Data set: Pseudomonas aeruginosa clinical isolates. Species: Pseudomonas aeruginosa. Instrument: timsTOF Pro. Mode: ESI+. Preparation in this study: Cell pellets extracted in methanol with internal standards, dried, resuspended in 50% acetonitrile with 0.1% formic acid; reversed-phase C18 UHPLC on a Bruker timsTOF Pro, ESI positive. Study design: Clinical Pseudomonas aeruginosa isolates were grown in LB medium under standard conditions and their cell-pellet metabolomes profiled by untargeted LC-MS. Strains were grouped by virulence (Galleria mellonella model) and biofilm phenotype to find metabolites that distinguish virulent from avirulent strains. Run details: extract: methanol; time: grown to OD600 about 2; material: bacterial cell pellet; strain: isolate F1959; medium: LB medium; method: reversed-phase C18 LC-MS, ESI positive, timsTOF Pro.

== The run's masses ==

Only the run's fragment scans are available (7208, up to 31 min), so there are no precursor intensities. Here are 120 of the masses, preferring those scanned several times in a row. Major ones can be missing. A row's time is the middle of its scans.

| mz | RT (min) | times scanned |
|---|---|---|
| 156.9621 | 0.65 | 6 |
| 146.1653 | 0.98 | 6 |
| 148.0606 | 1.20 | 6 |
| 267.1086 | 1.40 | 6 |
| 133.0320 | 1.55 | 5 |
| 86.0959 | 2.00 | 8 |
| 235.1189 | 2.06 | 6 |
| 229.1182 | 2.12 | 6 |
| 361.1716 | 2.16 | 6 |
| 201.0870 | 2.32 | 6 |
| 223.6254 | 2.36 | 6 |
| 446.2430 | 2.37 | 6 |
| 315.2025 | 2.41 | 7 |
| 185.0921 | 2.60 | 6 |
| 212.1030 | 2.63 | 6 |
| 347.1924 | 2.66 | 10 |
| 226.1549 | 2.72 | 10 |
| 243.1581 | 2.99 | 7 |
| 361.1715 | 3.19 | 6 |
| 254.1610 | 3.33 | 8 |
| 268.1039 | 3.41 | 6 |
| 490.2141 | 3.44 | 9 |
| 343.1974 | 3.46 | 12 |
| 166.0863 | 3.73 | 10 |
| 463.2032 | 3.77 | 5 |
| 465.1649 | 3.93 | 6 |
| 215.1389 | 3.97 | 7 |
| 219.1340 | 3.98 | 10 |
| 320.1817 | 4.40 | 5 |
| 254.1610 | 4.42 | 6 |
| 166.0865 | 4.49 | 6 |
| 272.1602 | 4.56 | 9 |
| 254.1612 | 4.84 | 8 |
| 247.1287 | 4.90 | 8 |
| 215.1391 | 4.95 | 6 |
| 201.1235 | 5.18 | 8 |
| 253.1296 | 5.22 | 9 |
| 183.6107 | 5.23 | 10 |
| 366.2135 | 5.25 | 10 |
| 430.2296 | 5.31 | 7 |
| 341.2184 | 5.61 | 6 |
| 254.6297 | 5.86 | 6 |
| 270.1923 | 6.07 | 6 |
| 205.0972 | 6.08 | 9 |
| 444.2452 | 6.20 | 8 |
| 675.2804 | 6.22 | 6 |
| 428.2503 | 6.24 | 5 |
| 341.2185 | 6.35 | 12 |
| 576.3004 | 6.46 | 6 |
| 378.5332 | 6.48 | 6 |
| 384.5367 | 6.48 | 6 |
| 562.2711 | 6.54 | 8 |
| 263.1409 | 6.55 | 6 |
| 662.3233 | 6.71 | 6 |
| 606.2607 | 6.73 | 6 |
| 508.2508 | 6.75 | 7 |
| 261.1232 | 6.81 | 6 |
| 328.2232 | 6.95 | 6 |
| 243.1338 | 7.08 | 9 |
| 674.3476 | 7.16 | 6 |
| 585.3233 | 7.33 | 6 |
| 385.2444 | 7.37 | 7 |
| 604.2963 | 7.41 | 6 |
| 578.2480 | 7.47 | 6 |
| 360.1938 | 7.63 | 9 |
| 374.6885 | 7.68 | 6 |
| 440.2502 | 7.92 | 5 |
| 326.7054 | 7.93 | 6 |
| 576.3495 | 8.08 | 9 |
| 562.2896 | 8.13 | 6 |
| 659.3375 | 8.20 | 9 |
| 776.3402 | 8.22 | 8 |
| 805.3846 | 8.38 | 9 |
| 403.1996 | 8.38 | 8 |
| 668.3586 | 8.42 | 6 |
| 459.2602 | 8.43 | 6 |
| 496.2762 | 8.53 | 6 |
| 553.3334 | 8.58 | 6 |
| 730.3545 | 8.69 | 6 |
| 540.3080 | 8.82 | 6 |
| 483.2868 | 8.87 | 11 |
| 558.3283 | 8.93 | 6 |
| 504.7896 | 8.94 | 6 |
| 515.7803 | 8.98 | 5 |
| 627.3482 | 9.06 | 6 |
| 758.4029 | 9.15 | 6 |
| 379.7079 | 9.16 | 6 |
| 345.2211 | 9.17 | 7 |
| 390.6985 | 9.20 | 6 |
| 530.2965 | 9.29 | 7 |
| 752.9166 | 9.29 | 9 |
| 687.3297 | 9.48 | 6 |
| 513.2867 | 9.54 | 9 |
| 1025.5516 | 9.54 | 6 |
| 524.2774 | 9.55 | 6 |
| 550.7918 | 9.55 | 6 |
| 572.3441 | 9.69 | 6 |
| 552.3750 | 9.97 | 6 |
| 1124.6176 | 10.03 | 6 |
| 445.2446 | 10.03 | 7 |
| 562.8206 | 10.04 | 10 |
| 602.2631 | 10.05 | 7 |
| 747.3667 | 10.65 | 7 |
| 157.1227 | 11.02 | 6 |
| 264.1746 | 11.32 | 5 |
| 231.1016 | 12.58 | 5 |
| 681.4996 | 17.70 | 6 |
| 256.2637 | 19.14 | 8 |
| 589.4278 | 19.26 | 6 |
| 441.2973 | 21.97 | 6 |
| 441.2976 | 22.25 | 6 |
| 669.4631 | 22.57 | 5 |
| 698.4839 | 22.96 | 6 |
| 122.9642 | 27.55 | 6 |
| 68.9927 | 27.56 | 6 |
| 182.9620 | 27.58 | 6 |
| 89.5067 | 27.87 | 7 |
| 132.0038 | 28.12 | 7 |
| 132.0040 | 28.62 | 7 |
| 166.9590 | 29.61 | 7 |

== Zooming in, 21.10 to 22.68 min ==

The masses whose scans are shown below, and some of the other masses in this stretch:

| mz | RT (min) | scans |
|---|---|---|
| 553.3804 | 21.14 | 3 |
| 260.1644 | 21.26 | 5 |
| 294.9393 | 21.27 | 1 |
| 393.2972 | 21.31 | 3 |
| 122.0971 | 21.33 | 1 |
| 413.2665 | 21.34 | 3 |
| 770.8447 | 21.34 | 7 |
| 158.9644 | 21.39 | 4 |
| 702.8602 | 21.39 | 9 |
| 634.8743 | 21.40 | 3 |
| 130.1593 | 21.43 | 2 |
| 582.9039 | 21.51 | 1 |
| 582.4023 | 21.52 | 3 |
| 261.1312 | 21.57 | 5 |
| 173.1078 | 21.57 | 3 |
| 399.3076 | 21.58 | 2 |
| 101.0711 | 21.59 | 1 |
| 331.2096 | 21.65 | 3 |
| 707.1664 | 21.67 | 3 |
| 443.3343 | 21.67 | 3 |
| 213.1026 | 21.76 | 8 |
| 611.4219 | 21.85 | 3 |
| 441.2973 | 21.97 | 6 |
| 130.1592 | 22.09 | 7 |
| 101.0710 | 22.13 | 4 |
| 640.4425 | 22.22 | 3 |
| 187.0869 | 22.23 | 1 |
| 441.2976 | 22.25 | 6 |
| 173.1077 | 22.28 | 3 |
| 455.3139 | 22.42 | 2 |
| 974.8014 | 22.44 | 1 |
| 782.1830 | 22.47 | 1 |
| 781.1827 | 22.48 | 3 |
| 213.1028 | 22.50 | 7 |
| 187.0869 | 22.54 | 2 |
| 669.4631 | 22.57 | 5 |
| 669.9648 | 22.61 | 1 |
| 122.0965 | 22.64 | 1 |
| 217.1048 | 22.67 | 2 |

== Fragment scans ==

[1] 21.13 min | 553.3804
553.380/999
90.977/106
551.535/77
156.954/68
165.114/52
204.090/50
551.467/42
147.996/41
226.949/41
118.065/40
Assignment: Small ions: 118.065 C8H8N+. No confident formula. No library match.

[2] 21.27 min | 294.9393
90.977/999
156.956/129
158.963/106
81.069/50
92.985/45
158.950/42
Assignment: Likely salt cluster ion. (p = 0.97)

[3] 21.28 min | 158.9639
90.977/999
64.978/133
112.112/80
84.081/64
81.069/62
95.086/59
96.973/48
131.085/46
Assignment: Likely salt cluster ion. This scan alone may not settle the call. (p = 0.78)

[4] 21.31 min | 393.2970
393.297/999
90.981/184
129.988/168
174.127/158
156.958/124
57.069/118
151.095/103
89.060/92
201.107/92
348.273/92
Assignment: Ion formula probably C22H42NaO4+. This scan alone may not settle the call.

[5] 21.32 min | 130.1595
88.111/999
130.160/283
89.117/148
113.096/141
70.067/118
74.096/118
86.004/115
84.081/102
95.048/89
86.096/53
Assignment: The ion is C8H20N+. (p = 0.97). Likely class: Organonitrogen compounds. This scan alone may not settle the call.
Peak formulas, by exact mass:
m/z 130.160 C8H20N+ (precursor)
m/z 88.111 C5H14N+ (loss of C3H6)
m/z 86.096 C5H12N+ (loss of C3H8)
m/z 74.096 C4H12N+ (loss of C4H8)

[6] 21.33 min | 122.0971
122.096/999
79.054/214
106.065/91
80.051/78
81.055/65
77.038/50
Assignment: C8H12N+; most likely C8H11N as [M+H]+. No structure assigned. (p = 0.88). Likely class: Benzene and substituted derivatives.
Structure candidates for C8H11N [M+H]+, most likely first:
2,5-Xylidine, Cc1ccc(C)c(N)c1 0.14
2,3-Xylidine, Cc1cccc(N)c1C 0.11
2,4-Dimethylaniline, Cc1ccc(N)c(C)c1 0.06
2,6-Xylidine, Cc1cccc(C)c1N 0.05
N,N-Dimethylaniline, CN(C)c1ccccc1 0.04
something else 0.60
Peak formulas, by exact mass:
m/z 122.096 C8H12N+ (precursor)
m/z 106.065 C7H8N+ (loss of CH4)
m/z 79.054 C6H7+ (loss of C2H5N)
m/z 77.038 C6H5+ (loss of C2H7N)

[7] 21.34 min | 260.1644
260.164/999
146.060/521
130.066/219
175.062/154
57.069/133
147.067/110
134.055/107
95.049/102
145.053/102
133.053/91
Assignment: Tentatively 2-heptyl-3-hydroxy-4(1H)-Quinolone, CCCCCCCc1nc2ccccc2c(O)c1O or a related isomer (C16H21NO2, [M+H]+). (p = 0.53). Likely class: Quinolines and derivatives.
Structure candidates for C16H21NO2 [M+H]+, most likely first:
2-heptyl-3-hydroxy-4(1H)-Quinolone, CCCCCCCc1nc2ccccc2c(O)c1O 0.39
something else 0.61
Peak formulas, by exact mass:
m/z 260.164 C16H22NO2+ (precursor)
m/z 175.062 C10H9NO2+•
m/z 147.067 C9H9NO+•
m/z 146.060 C9H8NO+
m/z 133.053 C8H7NO+•
m/z 95.049 C6H7O+

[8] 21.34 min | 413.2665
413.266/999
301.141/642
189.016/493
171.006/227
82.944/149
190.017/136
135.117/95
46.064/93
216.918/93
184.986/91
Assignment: Tentatively Dioctyl Phthalate, CCCCCCCCOC(=O)c1ccccc1C(=O)OCCCCCCCC or a related isomer (C24H38O4, [M+Na]+). (p = 0.55). Likely class: Benzene and substituted derivatives.
Structure candidates for C24H38O4 [M+Na]+, most likely first:
Dioctyl Phthalate, CCCCCCCCOC(=O)c1ccccc1C(=O)OCCCCCCCC 0.34
Diisooctyl phthalate, CC(C)CCCCCOC(=O)c1ccccc1C(=O)OCCCCCC(C)C 0.26
CCCCCCC(C)OC(=O)c1ccccc1C(=O)OC(C)CCCCCC 0.06
something else 0.34
Peak formulas, by exact mass:
m/z 413.266 C24H38NaO4+ (precursor)
m/z 301.141 C16H22NaO4+
m/z 189.016 C8H6NaO4+
m/z 135.117 C10H15+

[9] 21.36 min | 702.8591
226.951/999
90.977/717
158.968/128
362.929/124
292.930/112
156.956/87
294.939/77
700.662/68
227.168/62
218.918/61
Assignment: Likely salt cluster ion. This scan alone may not settle the call. (p = 0.75)

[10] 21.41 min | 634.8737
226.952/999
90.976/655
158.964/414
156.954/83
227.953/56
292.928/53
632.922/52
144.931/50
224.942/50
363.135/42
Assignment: Likely salt cluster ion. (p = 0.80)

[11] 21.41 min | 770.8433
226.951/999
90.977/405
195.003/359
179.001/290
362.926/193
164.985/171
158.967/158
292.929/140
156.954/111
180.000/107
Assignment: Likely salt cluster ion: C8H15O23P2Na10+. (p = 0.56)

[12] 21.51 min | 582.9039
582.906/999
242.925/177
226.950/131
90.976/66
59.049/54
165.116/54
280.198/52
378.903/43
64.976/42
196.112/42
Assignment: Small ions: 59.049 C3H7O+. No confident formula. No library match.

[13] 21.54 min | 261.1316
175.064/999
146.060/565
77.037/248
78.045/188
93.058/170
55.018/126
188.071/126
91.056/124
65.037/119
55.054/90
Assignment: Small ions: 55.054 C4H7+, 55.018 C3H3O+. No confident formula. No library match.

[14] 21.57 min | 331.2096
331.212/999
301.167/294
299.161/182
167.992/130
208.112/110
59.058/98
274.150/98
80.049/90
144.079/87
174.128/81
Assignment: Small ions: 174.128 C12H16N+, 80.049 C5H6N+. No confident formula. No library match.

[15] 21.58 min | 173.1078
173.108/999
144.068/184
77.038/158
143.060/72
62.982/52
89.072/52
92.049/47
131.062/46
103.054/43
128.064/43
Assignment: Ion formula probably C11H13N2+. (p = 0.89).
Peak formulas, by exact mass:
m/z 173.108 C11H13N2+ (precursor)
m/z 144.068 C9H8N2+•
m/z 143.060 C9H7N2+ (loss of C2H6)
m/z 103.054 C8H7+ (loss of C3H6N2)
m/z 92.049 C6H6N+ (loss of C5H7N)
m/z 77.038 C6H5+ (loss of C5H8N2)

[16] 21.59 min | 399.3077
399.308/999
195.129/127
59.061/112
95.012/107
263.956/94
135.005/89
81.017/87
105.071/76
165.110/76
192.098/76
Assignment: Small ions: 105.071 C8H9+, 95.012 C5H3O2+, 59.061 C2H7N2+. No confident formula. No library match.

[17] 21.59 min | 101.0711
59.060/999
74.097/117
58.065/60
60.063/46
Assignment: C4H9N2O+; most likely C4H8N2O as [M+H]+. No structure assigned. (p = 0.90). Likely class: Carboxylic acids and derivatives.
Structure candidates for C4H8N2O [M+H]+, most likely first:
CC(=O)N(C)C=N (in silico) 0.20
something else 0.80
Peak formulas, by exact mass:
m/z 59.060 C2H7N2+ (loss of C2H2O)
m/z 58.065 C3H8N+ (loss of HNCO)

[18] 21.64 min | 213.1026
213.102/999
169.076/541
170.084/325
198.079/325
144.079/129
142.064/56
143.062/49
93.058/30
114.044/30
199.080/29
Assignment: [M+H]+ of Harmine (C13H12N2O); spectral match. COc1ccc2c(c1)[nH]c1c(C)nccc12. (Alkaloids and derivatives > Harmala alkaloids).
Peak formulas, by exact mass:
m/z 213.102 C13H13N2O+ (precursor)
m/z 198.079 C12H10N2O+•
m/z 170.084 C11H10N2+•
m/z 169.076 C11H9N2+ (loss of C2H4O)

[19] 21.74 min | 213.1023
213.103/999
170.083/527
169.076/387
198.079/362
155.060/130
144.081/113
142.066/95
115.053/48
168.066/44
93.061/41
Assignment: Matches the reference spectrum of Harmine. Formula C13H12N2O, ion [M+H]+, structure COc1ccc2c(c1)[nH]c1c(C)nccc12. Stereochemistry is not determined. Compound class: Alkaloids and derivatives / Harmala alkaloids.
Peak formulas, by exact mass:
m/z 213.103 C13H13N2O+ (precursor)
m/z 198.079 C12H10N2O+•
m/z 169.076 C11H9N2+ (loss of C2H4O)
m/z 155.060 C10H7N2+ (loss of C3H6O)
m/z 144.081 C10H10N+ (loss of C3H3NO)
m/z 142.066 C10H8N+ (loss of C3H5NO)

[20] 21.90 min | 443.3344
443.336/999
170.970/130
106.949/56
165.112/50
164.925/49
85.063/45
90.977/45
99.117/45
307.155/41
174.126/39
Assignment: Small ions: 99.117 C7H15+. No confident formula. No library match.

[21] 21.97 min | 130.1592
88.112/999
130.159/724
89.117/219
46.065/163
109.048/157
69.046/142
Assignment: The ion is C8H20N+. (p = 1.00). Likely class: Organonitrogen compounds.
Peak formulas, by exact mass:
m/z 130.159 C8H20N+ (precursor)
m/z 88.112 C5H14N+ (loss of C3H6)
m/z 46.065 C2H8N+ (loss of C6H12)

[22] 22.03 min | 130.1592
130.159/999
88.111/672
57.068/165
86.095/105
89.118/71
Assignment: The ion is C8H20N+. (p = 1.00). Likely class: Organonitrogen compounds.
Peak formulas, by exact mass:
m/z 130.159 C8H20N+ (precursor)
m/z 88.111 C5H14N+ (loss of C3H6)

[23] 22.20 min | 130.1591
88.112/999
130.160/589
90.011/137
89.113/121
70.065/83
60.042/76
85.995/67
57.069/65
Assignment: The ion is C8H20N+. (p = 1.00). Likely class: Organonitrogen compounds.
Peak formulas, by exact mass:
m/z 130.160 C8H20N+ (precursor)
m/z 88.112 C5H14N+ (loss of C3H6)
m/z 57.069 C4H9+ (loss of C4H11N)

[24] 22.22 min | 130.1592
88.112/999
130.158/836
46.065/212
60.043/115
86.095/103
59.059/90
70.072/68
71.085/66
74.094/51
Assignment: The ion is C8H20N+. (p = 0.99). Likely class: Organonitrogen compounds.
Peak formulas, by exact mass:
m/z 130.158 C8H20N+ (precursor)
m/z 88.112 C5H14N+ (loss of C3H6)
m/z 71.085 C5H11+ (loss of C3H9N)
m/z 46.065 C2H8N+ (loss of C6H12)

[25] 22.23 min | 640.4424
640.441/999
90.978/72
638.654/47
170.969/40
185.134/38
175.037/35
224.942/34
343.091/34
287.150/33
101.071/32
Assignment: Small ions: 101.071 C4H9N2O+. No confident formula. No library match.

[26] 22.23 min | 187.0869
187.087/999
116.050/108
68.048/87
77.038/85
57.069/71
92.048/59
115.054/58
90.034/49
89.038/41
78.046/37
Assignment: The ion is C11H11N2O+. (p = 0.98).
Peak formulas, by exact mass:
m/z 187.087 C11H11N2O+ (precursor)
m/z 116.050 C8H6N+ (loss of C3H5NO)
m/z 115.054 C9H7+ (loss of C2H4N2O)
m/z 90.034 C6H4N+ (loss of C5H7NO)
m/z 89.038 C7H5+ (loss of C4H6N2O)
m/z 78.046 C6H6+•
m/z 77.038 C6H5+

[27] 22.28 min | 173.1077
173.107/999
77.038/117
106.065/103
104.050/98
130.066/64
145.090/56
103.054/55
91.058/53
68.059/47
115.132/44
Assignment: The ion is C11H13N2+. (p = 0.91).
Peak formulas, by exact mass:
m/z 173.107 C11H13N2+ (precursor)
m/z 145.090 C10H11N+•
m/z 130.066 C9H8N+ (loss of C2H5N)
m/z 106.065 C7H8N+ (loss of C4H5N)
m/z 104.050 C7H6N+ (loss of C4H7N)
m/z 103.054 C8H7+ (loss of C3H6N2)
m/z 77.038 C6H5+ (loss of C5H8N2)

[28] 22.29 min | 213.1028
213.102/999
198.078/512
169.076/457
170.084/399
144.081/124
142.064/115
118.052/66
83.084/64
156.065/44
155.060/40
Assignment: [M+H]+ of Harmine (C13H12N2O); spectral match. COc1ccc2c(c1)[nH]c1c(C)nccc12. Compound class: Harmala alkaloids.
Peak formulas, by exact mass:
m/z 213.102 C13H13N2O+ (precursor)
m/z 198.078 C12H10N2O+•
m/z 170.084 C11H10N2+•
m/z 169.076 C11H9N2+ (loss of C2H4O)
m/z 155.060 C10H7N2+ (loss of C3H6O)
m/z 144.081 C10H10N+ (loss of C3H3NO)
m/z 142.064 C10H8N+ (loss of C3H5NO)

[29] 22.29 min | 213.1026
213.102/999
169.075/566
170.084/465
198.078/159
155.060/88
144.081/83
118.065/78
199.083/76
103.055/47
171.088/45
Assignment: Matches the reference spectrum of Harmine. Formula C13H12N2O, ion [M+H]+, structure c1c(OC)ccc2c1[nH]c1c(C)nccc12. Belongs to Harmala alkaloids.
Peak formulas, by exact mass:
m/z 213.102 C13H13N2O+ (precursor)
m/z 198.078 C12H10N2O+•
m/z 170.084 C11H10N2+•
m/z 155.060 C10H7N2+ (loss of C3H6O)
m/z 144.081 C10H10N+ (loss of C3H3NO)
m/z 118.065 C8H8N+ (loss of C5H5NO)

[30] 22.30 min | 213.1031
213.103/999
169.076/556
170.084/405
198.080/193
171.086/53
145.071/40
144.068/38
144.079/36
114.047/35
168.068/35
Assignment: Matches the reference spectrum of Harmine. Formula C13H12N2O, ion [M+H]+, structure Cc1nccc2c1[nH]c1cc(OC)ccc12. Class: Harmala alkaloids.
Peak formulas, by exact mass:
m/z 213.103 C13H13N2O+ (precursor)
m/z 170.084 C11H10N2+•
m/z 169.076 C11H9N2+ (loss of C2H4O)

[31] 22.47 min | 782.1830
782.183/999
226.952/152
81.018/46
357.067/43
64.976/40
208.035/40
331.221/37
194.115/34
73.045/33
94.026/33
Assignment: No confident formula. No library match.

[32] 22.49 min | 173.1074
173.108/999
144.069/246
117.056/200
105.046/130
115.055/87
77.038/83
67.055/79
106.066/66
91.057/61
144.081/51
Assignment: The ion is C11H13N2+. (p = 0.98).
Peak formulas, by exact mass:
m/z 173.108 C11H13N2+ (precursor)
m/z 144.081 C10H10N+ (loss of CH3N)
m/z 144.069 C9H8N2+•
m/z 115.055 C9H7+ (loss of C2H6N2)
m/z 106.066 C7H8N+ (loss of C4H5N)
m/z 77.038 C6H5+ (loss of C5H8N2)
m/z 67.055 C5H7+

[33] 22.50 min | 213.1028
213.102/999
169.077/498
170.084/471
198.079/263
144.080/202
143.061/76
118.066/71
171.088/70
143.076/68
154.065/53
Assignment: [M+H]+ of C13H12N2O. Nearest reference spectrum Harmine, c1cc2c(cc1OC)[nH]c1c(C)nccc12; the fit is partial, so an isomer is as likely. Belongs to Alkaloids and derivatives > Harmala alkaloids.
Peak formulas, by exact mass:
m/z 213.102 C13H13N2O+ (precursor)
m/z 198.079 C12H10N2O+•
m/z 170.084 C11H10N2+•
m/z 169.077 C11H9N2+ (loss of C2H4O)
m/z 118.066 C8H8N+ (loss of C5H5NO)

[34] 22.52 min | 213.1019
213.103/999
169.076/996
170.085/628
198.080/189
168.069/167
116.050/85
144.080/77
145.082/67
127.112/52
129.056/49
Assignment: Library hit: Harmine; C13H12N2O; [M+H]+; COc1ccc2c(c1)[nH]c1c(C)nccc12. Belongs to Alkaloids and derivatives / Harmala alkaloids.
Peak formulas, by exact mass:
m/z 213.103 C13H13N2O+ (precursor)
m/z 198.080 C12H10N2O+•
m/z 170.085 C11H10N2+•
m/z 169.076 C11H9N2+ (loss of C2H4O)
m/z 168.069 C11H8N2+•
m/z 144.080 C10H10N+ (loss of C3H3NO)

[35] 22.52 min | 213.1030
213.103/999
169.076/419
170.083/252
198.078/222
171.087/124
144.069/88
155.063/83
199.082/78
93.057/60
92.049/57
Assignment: Level 3: C13H12N2O | [M+H]+ | Harmine or isomer | COc1ccc2c(c1)[nH]c1c(C)nccc12. (Alkaloids and derivatives / Harmala alkaloids).
Peak formulas, by exact mass:
m/z 213.103 C13H13N2O+ (precursor)
m/z 198.078 C12H10N2O+•
m/z 170.083 C11H10N2+•
m/z 169.076 C11H9N2+ (loss of C2H4O)
m/z 93.057 C6H7N+•

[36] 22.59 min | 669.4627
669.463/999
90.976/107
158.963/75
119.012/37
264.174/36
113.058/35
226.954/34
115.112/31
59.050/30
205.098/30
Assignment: Small ions: 115.112 C7H15O+, 59.050 C3H7O+. No confident formula. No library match.

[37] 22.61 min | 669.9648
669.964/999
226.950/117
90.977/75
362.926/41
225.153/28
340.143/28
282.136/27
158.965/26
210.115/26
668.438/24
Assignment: No confident formula. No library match.

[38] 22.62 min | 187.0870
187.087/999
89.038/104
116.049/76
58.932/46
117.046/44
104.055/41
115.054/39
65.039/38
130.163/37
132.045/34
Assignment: C11H11N2O+; most likely C11H10N2O as [M+H]+. No structure assigned. (p = 0.91).
Structure candidates for C11H10N2O [M+H]+, most likely first:
Deoxyvasicinone, O=c1c2ccccc2nc2n1CCC2 0.34
something else 0.66
Peak formulas, by exact mass:
m/z 187.087 C11H11N2O+ (precursor)
m/z 132.045 C8H6NO+ (loss of C3H5N)
m/z 117.046 C7H5N2+ (loss of C4H6O)
m/z 116.049 C8H6N+ (loss of C3H5NO)
m/z 115.054 C9H7+ (loss of C2H4N2O)
m/z 89.038 C7H5+ (loss of C4H6N2O)
m/z 65.039 C5H5+

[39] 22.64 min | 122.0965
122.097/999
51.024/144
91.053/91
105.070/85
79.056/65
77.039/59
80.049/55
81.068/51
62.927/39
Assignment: The ion is C8H12N+. (p = 0.99).
Peak formulas, by exact mass:
m/z 122.097 C8H12N+ (precursor)
m/z 105.070 C8H9+ (loss of NH3)
m/z 91.053 C7H7+ (loss of CH5N)
m/z 80.049 C5H6N+ (loss of C3H6)
m/z 77.039 C6H5+ (loss of C2H7N)
m/z 51.024 C4H3+ (loss of C4H9N)

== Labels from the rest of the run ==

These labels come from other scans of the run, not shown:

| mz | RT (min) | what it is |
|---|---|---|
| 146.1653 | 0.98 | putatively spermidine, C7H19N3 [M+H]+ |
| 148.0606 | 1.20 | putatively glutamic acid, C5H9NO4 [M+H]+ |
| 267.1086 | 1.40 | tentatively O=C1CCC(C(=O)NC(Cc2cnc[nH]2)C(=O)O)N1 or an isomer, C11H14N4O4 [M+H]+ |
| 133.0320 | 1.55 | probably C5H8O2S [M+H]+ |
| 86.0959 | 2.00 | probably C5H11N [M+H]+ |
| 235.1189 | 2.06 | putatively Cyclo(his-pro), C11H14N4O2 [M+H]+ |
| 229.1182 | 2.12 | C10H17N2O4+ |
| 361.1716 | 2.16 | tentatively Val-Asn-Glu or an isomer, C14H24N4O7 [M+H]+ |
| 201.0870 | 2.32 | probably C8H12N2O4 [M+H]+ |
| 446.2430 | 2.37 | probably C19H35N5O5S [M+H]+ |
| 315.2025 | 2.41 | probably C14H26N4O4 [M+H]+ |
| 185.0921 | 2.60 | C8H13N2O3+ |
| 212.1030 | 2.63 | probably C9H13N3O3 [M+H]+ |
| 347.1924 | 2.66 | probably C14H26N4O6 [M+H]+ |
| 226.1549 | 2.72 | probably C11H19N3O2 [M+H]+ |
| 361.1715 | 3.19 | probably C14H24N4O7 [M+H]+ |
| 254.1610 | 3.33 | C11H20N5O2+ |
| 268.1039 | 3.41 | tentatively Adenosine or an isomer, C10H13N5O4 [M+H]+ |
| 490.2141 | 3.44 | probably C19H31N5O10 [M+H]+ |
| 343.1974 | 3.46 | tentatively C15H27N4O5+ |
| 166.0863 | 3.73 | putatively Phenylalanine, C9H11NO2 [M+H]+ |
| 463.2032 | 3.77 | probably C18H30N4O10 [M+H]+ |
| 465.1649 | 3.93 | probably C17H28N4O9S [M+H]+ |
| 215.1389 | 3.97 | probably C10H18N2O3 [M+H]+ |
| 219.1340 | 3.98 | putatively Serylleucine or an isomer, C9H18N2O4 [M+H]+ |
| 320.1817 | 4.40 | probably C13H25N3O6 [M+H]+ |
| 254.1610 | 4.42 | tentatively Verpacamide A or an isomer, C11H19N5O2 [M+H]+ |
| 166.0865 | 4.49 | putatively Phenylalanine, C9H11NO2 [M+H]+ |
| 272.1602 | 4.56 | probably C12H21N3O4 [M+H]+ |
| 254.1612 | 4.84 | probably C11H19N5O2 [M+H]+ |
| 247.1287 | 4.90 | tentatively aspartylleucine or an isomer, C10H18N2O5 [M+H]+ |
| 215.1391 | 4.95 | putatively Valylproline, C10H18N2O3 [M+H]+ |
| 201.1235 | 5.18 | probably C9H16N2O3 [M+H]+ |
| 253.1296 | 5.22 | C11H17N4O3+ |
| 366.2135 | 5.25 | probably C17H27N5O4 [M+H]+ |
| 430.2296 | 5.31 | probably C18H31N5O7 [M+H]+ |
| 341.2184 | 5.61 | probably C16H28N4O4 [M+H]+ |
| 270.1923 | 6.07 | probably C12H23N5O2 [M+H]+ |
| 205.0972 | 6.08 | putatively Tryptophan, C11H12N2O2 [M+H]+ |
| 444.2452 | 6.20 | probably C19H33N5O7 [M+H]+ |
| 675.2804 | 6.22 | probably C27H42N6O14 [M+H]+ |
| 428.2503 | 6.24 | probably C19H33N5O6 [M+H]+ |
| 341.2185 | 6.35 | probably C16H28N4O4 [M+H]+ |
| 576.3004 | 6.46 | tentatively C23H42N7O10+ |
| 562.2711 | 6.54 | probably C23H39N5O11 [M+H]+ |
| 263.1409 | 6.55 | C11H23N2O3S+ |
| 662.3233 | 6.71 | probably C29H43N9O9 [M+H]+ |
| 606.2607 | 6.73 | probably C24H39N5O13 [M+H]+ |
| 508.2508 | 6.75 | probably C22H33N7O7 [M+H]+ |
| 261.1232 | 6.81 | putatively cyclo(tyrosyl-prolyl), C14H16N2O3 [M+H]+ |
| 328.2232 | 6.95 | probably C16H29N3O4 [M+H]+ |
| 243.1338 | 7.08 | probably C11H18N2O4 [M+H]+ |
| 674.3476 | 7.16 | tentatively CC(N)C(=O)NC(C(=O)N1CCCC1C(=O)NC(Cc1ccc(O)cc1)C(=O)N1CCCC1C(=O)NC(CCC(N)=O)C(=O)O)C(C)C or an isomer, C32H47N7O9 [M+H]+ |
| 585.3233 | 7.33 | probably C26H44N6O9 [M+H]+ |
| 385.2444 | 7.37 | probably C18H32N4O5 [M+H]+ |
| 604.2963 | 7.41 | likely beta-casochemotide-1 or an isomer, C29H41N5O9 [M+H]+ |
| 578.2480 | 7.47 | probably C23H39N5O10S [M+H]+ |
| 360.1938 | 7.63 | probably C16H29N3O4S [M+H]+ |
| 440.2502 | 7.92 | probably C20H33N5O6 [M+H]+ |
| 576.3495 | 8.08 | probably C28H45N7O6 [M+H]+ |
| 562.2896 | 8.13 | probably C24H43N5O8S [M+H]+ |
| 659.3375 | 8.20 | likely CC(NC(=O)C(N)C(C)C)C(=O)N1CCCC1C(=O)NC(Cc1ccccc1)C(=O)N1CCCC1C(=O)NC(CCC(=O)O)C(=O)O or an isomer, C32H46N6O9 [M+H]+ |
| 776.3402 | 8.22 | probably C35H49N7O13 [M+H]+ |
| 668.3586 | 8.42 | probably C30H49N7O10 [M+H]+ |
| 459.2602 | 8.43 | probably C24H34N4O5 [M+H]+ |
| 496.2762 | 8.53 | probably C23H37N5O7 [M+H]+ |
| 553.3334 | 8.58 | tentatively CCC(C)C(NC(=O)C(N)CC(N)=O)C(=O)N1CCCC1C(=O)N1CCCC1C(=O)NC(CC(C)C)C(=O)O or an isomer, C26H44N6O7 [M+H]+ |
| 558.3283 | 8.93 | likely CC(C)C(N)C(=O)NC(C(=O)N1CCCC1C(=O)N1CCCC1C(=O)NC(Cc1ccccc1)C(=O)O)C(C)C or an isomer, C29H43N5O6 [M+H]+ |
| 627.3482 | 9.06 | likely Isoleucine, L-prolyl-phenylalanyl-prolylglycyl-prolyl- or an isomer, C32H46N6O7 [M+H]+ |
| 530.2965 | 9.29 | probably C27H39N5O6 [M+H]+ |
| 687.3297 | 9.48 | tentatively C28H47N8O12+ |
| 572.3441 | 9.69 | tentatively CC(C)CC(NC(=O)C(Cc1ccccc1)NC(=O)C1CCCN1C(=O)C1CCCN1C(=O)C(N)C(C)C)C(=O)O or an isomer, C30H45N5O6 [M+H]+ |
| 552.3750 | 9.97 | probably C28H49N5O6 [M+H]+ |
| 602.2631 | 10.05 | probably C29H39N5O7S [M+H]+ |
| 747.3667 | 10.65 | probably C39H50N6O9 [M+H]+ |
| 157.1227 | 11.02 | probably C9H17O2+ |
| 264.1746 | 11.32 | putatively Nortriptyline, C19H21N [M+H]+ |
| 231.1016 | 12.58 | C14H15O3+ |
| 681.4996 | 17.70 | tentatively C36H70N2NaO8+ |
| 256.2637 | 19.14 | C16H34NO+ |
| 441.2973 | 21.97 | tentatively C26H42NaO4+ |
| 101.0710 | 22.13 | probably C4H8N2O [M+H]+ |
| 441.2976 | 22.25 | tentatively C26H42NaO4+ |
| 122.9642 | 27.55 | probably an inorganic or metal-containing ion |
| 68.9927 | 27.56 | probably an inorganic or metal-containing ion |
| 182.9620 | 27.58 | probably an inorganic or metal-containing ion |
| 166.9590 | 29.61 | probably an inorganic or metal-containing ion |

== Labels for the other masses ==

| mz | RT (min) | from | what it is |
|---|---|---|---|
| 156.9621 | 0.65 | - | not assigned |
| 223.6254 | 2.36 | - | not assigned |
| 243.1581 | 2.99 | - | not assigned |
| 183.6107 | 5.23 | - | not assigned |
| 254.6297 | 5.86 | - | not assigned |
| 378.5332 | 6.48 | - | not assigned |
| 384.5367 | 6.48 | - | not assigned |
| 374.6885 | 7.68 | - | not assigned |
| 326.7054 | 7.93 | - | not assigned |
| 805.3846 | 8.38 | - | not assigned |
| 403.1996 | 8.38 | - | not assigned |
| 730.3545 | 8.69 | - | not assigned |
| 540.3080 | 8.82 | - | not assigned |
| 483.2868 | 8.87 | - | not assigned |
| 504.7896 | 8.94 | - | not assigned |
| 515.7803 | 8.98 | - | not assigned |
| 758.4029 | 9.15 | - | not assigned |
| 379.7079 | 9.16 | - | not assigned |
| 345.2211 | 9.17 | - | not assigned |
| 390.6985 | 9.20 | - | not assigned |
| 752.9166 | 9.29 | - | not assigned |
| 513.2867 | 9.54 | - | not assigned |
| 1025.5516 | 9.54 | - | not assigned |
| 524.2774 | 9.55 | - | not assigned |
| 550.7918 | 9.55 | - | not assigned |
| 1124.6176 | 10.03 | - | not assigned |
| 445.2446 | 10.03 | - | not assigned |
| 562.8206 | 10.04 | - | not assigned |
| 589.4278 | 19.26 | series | probably a PEG-type polymer or detergent, in a series with steps of C2H4O |
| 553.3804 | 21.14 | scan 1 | not assigned |
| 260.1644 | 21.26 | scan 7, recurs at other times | tentatively 2-heptyl-3-hydroxy-4(1H)-Quinolone or an isomer, C16H21NO2 [M+H]+ (perhaps background, or a peak's tail) |
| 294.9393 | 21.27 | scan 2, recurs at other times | probably a salt cluster ion (perhaps background, or a peak's tail) |
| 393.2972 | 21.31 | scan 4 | tentatively C22H42NaO4+ |
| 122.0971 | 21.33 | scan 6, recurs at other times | probably C8H11N [M+H]+ (perhaps background, or a peak's tail) |
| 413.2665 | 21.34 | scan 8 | tentatively Dioctyl Phthalate or an isomer, C24H38O4 [M+Na]+, usually a lab contaminant |
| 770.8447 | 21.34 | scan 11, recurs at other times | probably a salt cluster ion (perhaps background, or a peak's tail) |
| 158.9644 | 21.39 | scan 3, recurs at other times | probably a salt cluster ion (perhaps background, or a peak's tail) |
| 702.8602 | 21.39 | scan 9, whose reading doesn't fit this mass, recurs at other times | not assigned (perhaps background, or a peak's tail) |
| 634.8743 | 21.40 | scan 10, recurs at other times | probably a salt cluster ion (perhaps background, or a peak's tail) |
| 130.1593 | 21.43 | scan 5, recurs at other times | probably C8H20N+ (perhaps background, or a peak's tail) |
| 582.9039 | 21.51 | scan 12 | not assigned |
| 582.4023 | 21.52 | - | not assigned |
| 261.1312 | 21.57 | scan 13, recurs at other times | not assigned (perhaps background, or a peak's tail) |
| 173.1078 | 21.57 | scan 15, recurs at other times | tentatively C11H13N2+ (perhaps background, or a peak's tail) |
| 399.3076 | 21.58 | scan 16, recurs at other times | not assigned (perhaps background, or a peak's tail) |
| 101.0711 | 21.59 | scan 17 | probably C4H8N2O [M+H]+ |
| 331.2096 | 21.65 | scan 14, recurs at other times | not assigned (perhaps background, or a peak's tail) |
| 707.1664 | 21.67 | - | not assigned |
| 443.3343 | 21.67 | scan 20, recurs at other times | not assigned (perhaps background, or a peak's tail) |
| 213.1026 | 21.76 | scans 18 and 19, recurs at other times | putatively Harmine, C13H12N2O [M+H]+ (perhaps background, or a peak's tail) |
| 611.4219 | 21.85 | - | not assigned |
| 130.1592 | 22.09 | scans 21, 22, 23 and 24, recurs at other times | C8H20N+ (perhaps background, or a peak's tail) |
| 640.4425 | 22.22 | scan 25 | not assigned |
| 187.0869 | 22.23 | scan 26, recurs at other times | C11H11N2O+ (perhaps background, or a peak's tail) |
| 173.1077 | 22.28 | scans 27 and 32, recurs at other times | C11H13N2+ (perhaps background, or a peak's tail) |
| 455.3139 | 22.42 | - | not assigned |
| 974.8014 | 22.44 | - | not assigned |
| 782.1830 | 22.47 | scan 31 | not assigned |
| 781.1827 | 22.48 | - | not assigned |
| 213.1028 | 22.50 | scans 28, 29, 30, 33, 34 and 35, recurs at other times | putatively Harmine, C13H12N2O [M+H]+ (perhaps background, or a peak's tail) |
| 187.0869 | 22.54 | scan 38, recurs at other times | probably C11H10N2O [M+H]+ (perhaps background, or a peak's tail) |
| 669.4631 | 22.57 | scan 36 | not assigned |
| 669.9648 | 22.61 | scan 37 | not assigned |
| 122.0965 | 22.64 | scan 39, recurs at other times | C8H12N+ (perhaps background, or a peak's tail) |
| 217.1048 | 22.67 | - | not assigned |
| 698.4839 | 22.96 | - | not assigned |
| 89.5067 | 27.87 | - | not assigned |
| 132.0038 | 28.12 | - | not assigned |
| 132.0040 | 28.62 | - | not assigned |